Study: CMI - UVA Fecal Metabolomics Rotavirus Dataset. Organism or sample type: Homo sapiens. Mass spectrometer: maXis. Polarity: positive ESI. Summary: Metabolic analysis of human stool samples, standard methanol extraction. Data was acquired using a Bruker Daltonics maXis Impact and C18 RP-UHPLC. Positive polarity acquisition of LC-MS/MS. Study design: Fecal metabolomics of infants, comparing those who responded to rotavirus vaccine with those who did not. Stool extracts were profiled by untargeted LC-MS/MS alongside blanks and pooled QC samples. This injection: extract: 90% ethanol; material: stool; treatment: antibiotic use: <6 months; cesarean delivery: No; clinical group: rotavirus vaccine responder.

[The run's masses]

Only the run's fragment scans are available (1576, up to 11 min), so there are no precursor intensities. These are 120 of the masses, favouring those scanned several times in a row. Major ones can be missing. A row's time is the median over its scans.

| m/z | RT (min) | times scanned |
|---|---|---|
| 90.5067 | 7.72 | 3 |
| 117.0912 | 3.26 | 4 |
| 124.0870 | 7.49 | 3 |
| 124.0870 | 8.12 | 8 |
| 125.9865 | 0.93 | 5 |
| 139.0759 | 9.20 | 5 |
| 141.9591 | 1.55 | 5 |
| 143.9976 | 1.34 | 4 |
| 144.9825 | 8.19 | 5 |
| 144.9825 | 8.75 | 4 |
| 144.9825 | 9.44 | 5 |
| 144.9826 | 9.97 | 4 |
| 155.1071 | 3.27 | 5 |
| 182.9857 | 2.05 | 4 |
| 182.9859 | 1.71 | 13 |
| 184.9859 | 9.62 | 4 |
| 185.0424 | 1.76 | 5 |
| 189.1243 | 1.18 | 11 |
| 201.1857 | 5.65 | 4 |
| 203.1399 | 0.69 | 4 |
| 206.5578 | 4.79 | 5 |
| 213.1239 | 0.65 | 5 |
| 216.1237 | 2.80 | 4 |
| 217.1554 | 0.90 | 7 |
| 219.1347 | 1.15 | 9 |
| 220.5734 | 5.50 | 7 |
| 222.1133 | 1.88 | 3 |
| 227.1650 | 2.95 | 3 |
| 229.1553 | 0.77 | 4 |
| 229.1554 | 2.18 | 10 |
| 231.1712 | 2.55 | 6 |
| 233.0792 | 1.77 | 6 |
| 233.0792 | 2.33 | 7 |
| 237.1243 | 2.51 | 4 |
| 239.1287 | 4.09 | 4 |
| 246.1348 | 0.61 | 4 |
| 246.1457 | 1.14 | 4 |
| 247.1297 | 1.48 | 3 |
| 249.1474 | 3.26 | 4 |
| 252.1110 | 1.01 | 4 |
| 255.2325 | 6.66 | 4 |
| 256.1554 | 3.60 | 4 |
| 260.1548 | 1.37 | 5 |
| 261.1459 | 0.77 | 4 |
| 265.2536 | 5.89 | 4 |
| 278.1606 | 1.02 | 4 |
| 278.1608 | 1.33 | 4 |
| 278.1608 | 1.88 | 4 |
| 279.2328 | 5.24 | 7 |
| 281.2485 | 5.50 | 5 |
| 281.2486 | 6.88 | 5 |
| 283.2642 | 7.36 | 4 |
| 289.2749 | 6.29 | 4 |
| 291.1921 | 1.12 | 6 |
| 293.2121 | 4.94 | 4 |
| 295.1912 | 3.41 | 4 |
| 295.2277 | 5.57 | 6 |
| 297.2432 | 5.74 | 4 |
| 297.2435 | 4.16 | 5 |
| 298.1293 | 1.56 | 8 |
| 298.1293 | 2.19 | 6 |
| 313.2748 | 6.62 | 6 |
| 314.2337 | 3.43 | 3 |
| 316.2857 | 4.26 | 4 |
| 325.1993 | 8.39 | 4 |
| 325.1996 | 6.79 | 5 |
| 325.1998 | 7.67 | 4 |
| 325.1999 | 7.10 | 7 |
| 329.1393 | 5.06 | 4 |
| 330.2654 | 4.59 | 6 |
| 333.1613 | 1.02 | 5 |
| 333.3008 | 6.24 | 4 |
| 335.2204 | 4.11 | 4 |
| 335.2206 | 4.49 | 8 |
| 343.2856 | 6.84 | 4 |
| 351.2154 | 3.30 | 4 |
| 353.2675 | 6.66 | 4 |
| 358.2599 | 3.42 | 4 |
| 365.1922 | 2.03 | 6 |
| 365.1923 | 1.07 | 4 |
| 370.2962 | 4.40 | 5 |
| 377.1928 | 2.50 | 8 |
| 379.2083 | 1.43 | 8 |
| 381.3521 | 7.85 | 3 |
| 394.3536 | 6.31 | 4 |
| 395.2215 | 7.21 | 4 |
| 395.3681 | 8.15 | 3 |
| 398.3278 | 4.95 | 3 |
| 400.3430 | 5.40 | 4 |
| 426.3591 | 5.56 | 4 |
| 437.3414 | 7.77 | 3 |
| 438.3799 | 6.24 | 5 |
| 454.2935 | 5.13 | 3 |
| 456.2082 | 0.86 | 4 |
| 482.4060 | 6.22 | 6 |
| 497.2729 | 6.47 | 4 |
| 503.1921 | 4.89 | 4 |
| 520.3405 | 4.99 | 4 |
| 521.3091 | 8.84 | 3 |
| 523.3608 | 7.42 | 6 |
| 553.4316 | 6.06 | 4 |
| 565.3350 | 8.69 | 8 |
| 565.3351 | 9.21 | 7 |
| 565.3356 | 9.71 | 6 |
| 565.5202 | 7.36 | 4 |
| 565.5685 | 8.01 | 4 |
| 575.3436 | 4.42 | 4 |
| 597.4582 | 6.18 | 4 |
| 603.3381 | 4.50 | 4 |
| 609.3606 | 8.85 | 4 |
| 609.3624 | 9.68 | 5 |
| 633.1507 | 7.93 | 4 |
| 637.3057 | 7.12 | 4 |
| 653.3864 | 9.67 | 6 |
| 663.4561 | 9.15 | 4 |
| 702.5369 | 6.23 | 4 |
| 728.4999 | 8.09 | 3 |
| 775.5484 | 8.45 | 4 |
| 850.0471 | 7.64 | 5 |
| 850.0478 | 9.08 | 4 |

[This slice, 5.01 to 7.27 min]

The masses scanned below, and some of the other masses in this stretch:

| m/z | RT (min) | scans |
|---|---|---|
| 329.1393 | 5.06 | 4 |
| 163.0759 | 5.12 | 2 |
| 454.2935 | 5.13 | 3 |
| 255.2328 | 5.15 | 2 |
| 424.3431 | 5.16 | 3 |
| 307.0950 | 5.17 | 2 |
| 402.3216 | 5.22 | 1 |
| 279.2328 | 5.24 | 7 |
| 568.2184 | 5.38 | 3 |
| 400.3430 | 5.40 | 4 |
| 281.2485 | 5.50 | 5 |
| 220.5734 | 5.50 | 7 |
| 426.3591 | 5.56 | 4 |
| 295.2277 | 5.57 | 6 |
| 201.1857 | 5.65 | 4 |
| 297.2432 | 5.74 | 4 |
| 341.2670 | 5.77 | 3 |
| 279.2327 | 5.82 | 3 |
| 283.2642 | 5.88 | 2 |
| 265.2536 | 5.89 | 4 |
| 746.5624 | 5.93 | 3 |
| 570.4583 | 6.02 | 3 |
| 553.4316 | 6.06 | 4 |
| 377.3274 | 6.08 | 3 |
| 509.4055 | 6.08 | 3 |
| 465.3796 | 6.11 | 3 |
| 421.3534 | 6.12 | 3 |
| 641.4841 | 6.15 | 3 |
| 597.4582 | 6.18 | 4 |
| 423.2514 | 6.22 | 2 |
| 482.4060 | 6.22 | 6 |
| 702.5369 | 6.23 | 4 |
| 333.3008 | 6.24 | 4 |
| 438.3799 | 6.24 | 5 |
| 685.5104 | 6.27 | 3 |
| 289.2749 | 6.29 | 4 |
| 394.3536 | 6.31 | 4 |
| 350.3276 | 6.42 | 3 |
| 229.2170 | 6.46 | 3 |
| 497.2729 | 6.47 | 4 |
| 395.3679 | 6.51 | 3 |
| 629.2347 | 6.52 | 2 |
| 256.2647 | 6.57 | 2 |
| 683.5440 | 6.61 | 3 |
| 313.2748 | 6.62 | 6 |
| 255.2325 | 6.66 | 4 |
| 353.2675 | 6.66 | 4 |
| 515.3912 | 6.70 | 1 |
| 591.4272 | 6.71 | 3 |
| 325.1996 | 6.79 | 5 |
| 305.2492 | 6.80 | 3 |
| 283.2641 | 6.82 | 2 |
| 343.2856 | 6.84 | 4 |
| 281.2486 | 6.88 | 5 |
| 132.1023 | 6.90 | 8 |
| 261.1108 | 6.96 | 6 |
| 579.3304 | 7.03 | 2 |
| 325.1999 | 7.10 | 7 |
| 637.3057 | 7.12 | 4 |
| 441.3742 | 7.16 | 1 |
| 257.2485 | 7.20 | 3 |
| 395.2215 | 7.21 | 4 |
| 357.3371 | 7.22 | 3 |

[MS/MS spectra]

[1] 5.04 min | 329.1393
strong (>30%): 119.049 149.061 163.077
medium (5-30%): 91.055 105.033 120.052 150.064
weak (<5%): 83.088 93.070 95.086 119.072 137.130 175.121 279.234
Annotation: Likely formula C19H20O5 ([M+H]+, ion C19H21O5+). A better scan would help confirm this. Confidence 0.90.
Peak assignments:
- 91.055 C7H7+
- 95.086 C7H11+
- 105.033 C7H5O+
- 119.049 C8H7O+
- 149.061 C9H9O2+ (loss of C10H12O3)

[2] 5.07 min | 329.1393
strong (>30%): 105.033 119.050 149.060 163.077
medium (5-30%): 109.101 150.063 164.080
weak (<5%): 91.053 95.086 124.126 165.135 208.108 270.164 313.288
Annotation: Likely formula C19H20O5 ([M+H]+, ion C19H21O5+). A better scan would help confirm this. Confidence 0.81.
Peak assignments:
- 105.033 C7H5O+
- 109.101 C8H13+
- 119.050 C8H7O+
- 149.060 C9H9O2+ (loss of C10H12O3)

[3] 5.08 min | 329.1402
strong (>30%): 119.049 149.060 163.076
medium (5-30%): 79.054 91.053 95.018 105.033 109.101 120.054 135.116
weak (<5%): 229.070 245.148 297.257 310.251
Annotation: Tentatively 2-(2-benzoyloxyethoxy)ethyl 4-methylbenzoate, Cc1ccc(C(=O)OCCOCCOC(=O)c2ccccc2)cc1 (C19H20O5, [M+H]+). Confidence 0.57. Class: Benzene and substituted derivatives.
Peak assignments:
- 79.054 C6H7+
- 91.053 C7H7+
- 105.033 C7H5O+
- 109.101 C8H13+
- 119.049 C8H7O+
- 149.060 C9H9O2+ (loss of C10H12O3)
- 163.076 C10H11O2+ (loss of C9H10O3)
Possible structures for C19H20O5 [M+H]+ (probability):
- 0.57 2-(2-benzoyloxyethoxy)ethyl 4-methylbenzoate, Cc1ccc(C(=O)OCCOCCOC(=O)c2ccccc2)cc1
- 0.43 not listed

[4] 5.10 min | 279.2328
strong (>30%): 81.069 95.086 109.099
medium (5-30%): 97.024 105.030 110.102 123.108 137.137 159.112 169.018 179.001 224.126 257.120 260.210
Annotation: Ion formula C18H31O2+; adduct and structure open.

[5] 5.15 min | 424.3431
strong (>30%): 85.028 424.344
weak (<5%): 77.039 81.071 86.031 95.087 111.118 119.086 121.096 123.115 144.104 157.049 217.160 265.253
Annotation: Ion formula C25H46NO4+; adduct and structure open. A better scan would help confirm this. Confidence 0.97.
Peak assignments:
- 85.028 C4H5O2+
- 265.253 C18H33O+ (loss of C7H13NO3)
- 424.344 C25H46NO4+ precursor

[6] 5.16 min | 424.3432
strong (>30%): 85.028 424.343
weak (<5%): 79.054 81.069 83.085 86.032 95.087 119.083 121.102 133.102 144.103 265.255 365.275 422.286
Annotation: Ion formula C25H46NO4+; adduct and structure open. A better scan would help confirm this. Confidence 0.97.
Peak assignments:
- 85.028 C4H5O2+
- 144.103 C7H14NO2+
- 424.343 C25H46NO4+ precursor

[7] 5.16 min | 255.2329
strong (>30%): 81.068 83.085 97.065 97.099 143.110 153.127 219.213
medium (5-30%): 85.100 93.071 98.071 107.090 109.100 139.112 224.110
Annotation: Ion formula C16H31O2+; adduct and structure open.

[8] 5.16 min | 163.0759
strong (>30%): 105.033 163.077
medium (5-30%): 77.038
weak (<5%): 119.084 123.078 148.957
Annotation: Likely formula C10H10O2 ([M+H]+, ion C10H11O2+). Confidence 0.85.
Peak assignments:
- 77.038 C6H5+ (loss of C4H6O2)
- 105.033 C7H5O+ (loss of C3H6O)
- 163.077 C10H11O2+ precursor
Possible structures for C10H10O2 [M+H]+ (probability):
- 0.18 Benzoylacetone, CC(=O)CC(=O)c1ccccc1
- 0.13 [6-(2-methoxyethenyl)cyclohexa-2,4-dien-1-ylidene]methanone, COC=CC1C=CC=CC1=C=O
- 0.11 1-(7-methoxycyclohepta-1,3,4,6-tetraen-1-yl)ethanone, COC1=CC=C=CC=C1C(C)=O
- 0.09 Allyl benzoate, C=CCOC(=O)c1ccccc1
- 0.49 not listed

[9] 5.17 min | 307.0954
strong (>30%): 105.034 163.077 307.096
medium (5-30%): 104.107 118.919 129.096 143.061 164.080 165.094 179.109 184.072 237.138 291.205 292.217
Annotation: Low-mass fragments fit 143.061 C9H7N2+, 104.107 C5H14NO+. Often a marker: 104.107 (choline); isomers are possible.

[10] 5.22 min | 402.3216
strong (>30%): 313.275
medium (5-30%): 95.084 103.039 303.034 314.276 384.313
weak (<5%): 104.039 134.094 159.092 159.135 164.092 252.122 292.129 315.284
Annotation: Best ion formula, uncertain: C22H44NO5+. Confidence 0.59.
Peak assignments:
- 103.039 C4H7O3+
- 164.092 C6H14NO4+
- 313.275 C19H37O3+ (loss of C3H7NO2)

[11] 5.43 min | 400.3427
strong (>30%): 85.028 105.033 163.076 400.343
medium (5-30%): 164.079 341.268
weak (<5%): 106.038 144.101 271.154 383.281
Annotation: Ion formula C23H46NO4+; adduct and structure open. Confidence 1.00. Class: Fatty Acyls.
Peak assignments:
- 85.028 C4H5O2+
- 105.033 C7H5O+
- 163.076 C10H11O2+
- 341.268 C20H37O4+ (loss of C3H9N)
- 400.343 C23H46NO4+ precursor

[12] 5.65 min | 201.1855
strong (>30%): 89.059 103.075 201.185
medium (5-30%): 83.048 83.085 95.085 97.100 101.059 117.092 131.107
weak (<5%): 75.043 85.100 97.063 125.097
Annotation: Ion formula C12H25O2+; adduct and structure open. Confidence 1.00. Class: Fatty Acyls.
Peak assignments:
- 83.048 C5H7O+
- 83.085 C6H11+ (loss of C6H14O2)
- 85.100 C6H13+ (loss of C6H12O2)
- 95.085 C7H11+
- 101.059 C5H9O2+ (loss of C7H16)
- 103.075 C5H11O2+ (loss of C7H14)
- 117.092 C6H13O2+ (loss of C6H12)
- 131.107 C7H15O2+ (loss of C5H10)
- 201.185 C12H25O2+ precursor

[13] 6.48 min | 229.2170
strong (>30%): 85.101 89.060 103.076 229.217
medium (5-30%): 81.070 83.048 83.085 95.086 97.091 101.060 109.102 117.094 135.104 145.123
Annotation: Ion formula C14H29O2+; adduct and structure open. Confidence 1.00. Class: Fatty Acyls.
Peak assignments:
- 81.070 C6H9+
- 83.048 C5H7O+
- 83.085 C6H11+ (loss of C8H18O2)
- 85.101 C6H13+ (loss of C8H16O2)
- 95.086 C7H11+
- 101.060 C5H9O2+ (loss of C9H20)
- 103.076 C5H11O2+ (loss of C9H18)
- 109.102 C8H13+
- 145.123 C8H17O2+ (loss of C6H12)
- 229.217 C14H29O2+ precursor
Possible structures for C14H28O2 [M+H]+ (probability):
- 0.13 Ethyl dodecanoate, CCCCCCCCCCCC(=O)OCC
- 0.05 Myristic acid, CCCCCCCCCCCCCC(=O)O
- 0.82 not listed

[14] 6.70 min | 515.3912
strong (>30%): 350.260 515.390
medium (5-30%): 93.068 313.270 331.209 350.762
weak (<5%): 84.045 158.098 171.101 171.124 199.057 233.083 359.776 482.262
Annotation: Low-mass fragments fit 171.124 C7H15N4O+, 84.045 C4H6NO+.

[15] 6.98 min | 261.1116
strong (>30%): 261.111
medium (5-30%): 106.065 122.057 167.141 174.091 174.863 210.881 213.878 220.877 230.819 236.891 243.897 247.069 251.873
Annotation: Best ion formula, uncertain: C13H18NaO4+. A better scan would help confirm this.

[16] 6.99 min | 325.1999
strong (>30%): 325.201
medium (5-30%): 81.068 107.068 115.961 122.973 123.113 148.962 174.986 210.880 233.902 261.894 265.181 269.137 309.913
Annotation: Mass differences fit C4H8 to 269.137.

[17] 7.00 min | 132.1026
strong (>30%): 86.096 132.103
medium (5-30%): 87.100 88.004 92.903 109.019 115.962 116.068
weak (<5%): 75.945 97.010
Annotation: [M+H]+ of C6H13NO2; a weak lead is Leucine, CC(C)CC(N)C(=O)O or something close to it. Confidence 0.52. Class: Carboxylic acids and derivatives.
Peak assignments:
- 86.096 C5H12N+ (loss of CH2O2)
- 132.103 C6H14NO2+ precursor

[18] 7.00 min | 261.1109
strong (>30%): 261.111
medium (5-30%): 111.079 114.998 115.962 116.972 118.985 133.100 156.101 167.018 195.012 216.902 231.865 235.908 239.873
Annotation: Best ion formula, uncertain: C13H18NaO4+. A better scan would help confirm this.

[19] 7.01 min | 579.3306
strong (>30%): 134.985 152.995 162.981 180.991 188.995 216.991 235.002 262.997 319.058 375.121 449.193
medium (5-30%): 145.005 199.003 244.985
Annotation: Best ion formula, uncertain: C28H52O10P+.

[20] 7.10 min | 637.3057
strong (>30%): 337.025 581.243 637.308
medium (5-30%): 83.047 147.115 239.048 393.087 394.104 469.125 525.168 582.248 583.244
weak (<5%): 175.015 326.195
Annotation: Best ion formula, uncertain: C33H51O8P2+. Confidence 0.58.
Peak assignments:
- 175.015 C6H8O4P+
- 239.048 C11H12O4P+
- 393.087 C15H23O8P2+
- 581.243 C29H43O8P2+ (loss of C4H8)
- 637.308 C33H51O8P2+ precursor
Possible structures for C33H50O8P2 [M+H]+ (probability):
- 0.47 CC(C)(C)c1ccc(OP2(=O)OCC3(CO2)COP(=O)(Oc2ccc(C(C)(C)C)cc2C(C)(C)C)OC3)c(C(C)(C)C)c1
- 0.53 not listed

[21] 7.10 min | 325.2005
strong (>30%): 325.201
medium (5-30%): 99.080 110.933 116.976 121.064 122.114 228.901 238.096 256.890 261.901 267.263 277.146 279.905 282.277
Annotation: No confident match or formula.

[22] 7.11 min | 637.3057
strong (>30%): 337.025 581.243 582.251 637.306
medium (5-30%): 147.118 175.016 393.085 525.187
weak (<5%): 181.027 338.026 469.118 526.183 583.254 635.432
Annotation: Best ion formula, uncertain: C33H51O8P2+. Confidence 0.58.
Peak assignments:
- 175.016 C6H8O4P+
- 469.118 C21H27O8P2+ (loss of C12H24)
- 581.243 C29H43O8P2+ (loss of C4H8)
- 582.251 C29H44O8P2+•
- 637.306 C33H51O8P2+ precursor
Possible structures for C33H50O8P2 [M+H]+ (probability):
- 0.47 CC(C)(C)c1ccc(OP2(=O)OCC3(CO2)COP(=O)(Oc2ccc(C(C)(C)C)cc2C(C)(C)C)OC3)c(C(C)(C)C)c1
- 0.53 not listed

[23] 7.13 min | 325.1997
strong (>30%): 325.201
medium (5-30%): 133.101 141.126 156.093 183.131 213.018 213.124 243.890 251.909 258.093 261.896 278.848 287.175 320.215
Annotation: No confident match or formula.

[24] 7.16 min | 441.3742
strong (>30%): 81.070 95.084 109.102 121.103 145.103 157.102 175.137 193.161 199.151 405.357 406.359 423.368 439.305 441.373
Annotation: Ion formula C30H49O2+; adduct and structure open. Much of the strong signal is not assigned to this ion.

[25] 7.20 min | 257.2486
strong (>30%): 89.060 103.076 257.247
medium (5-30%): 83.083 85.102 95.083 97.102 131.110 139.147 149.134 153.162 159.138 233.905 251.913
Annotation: Ion formula C16H33O2+; adduct and structure open.

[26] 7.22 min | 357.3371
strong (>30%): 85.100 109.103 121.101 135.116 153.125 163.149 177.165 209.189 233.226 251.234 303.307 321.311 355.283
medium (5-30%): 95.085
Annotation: Ion formula C22H45O3+; adduct and structure open. A better scan would help confirm this. Much of the strong signal is not assigned to this ion.

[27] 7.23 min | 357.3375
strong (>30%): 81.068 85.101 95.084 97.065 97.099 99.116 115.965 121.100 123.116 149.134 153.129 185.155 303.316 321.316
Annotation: Best ion formula, uncertain: C22H45O3+. Much of the strong signal is not assigned to this ion.

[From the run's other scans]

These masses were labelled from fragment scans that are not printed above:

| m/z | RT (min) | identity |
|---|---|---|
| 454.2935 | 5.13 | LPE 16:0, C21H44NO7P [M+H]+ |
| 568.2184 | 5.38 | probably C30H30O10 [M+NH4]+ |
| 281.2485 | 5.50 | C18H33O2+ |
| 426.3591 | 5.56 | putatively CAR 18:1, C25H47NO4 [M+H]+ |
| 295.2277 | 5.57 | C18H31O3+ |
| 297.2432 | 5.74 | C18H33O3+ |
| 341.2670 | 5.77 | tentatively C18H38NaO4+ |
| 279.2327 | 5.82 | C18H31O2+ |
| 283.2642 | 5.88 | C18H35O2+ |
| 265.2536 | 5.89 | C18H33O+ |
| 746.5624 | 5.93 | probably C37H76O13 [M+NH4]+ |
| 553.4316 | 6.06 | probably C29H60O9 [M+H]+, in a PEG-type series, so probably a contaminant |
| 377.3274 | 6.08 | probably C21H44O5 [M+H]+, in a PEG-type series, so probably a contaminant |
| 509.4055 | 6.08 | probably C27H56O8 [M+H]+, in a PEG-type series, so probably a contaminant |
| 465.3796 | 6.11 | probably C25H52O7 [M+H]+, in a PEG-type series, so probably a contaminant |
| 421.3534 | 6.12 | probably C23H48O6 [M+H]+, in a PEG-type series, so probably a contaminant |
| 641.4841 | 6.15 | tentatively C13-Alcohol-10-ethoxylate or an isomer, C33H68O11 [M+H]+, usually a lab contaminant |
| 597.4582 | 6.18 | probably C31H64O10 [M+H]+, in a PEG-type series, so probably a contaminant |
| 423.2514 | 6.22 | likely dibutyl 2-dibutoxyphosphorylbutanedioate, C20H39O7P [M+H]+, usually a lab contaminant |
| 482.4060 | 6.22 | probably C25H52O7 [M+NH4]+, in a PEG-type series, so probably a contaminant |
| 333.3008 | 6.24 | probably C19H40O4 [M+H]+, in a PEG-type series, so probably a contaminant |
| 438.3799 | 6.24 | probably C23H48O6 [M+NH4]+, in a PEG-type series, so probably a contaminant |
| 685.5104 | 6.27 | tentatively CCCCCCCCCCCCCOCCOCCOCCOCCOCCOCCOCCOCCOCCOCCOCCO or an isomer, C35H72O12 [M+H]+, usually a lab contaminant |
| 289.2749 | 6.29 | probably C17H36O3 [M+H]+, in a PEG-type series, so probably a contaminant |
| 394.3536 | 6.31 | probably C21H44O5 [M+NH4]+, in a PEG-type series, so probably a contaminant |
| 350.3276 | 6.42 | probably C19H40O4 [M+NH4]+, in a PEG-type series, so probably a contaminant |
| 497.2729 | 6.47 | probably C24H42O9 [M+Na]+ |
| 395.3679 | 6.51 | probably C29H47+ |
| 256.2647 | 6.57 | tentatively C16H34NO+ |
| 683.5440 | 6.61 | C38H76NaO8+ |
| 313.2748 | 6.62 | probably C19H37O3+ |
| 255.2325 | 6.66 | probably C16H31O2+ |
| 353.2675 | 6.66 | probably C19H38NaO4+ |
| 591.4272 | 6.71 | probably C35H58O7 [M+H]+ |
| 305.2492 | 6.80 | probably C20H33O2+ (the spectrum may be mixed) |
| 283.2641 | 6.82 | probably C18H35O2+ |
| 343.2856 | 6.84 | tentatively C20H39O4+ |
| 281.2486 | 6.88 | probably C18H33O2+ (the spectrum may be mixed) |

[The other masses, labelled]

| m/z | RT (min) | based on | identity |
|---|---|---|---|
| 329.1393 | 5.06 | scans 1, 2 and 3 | tentatively 2-(2-benzoyloxyethoxy)ethyl 4-methylbenzoate, C19H20O5 [M+H]+, usually a lab contaminant |
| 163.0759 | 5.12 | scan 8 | probably C10H10O2 [M+H]+ |
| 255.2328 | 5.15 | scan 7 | probably C16H31O2+ |
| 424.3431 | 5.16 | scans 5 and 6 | probably C25H46NO4+ |
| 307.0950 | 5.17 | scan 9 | unassigned |
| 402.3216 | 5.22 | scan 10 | tentatively C22H44NO5+ |
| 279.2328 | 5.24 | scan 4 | probably C18H31O2+ |
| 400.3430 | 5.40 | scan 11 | C23H46NO4+ |
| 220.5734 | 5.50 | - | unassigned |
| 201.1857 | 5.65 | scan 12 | C12H25O2+ |
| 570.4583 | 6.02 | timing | probably [M+NH4]+ of the molecule that gives 553.4316 (C29H60O9), in a PEG-type series, so probably a contaminant |
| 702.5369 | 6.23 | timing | probably [M+NH4]+ of the molecule that gives 685.5104 (C35H72O12), usually a lab contaminant |
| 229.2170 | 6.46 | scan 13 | C14H29O2+ |
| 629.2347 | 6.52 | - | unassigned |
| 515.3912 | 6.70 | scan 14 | unassigned |
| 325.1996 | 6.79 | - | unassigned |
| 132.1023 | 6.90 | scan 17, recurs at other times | tentatively Leucine or an isomer, C6H13NO2 [M+H]+ (perhaps background, or a peak's tail) |
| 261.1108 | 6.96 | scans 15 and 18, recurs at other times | tentatively C13H18NaO4+ (perhaps background, or a peak's tail) |
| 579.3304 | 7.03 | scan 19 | tentatively C28H52O10P+ |
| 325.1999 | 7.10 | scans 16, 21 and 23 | unassigned |
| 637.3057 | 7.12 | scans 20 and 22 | tentatively C33H51O8P2+ |
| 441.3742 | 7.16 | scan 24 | probably C30H49O2+ (the spectrum may be mixed) |
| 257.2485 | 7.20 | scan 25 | probably C16H33O2+ |
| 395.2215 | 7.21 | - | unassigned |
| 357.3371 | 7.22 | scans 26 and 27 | probably C22H45O3+ (the spectrum may be mixed) |

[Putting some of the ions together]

- At 6.06 min, 2 masses probably come from one molecule, C29H60O9, in a PEG-type series, so probably a contaminant: 553.4316 [M+H]+ and 570.4583 [M+NH4]+.
- At 6.27 min, 2 masses probably come from one molecule, tentatively CCCCCCCCCCCCCOCCOCCOCCOCCOCCOCCOCCOCCOCCOCCOCCO or an isomer (C35H72O12), usually a lab contaminant: 685.5104 [M+H]+ and 702.5369 [M+NH4]+.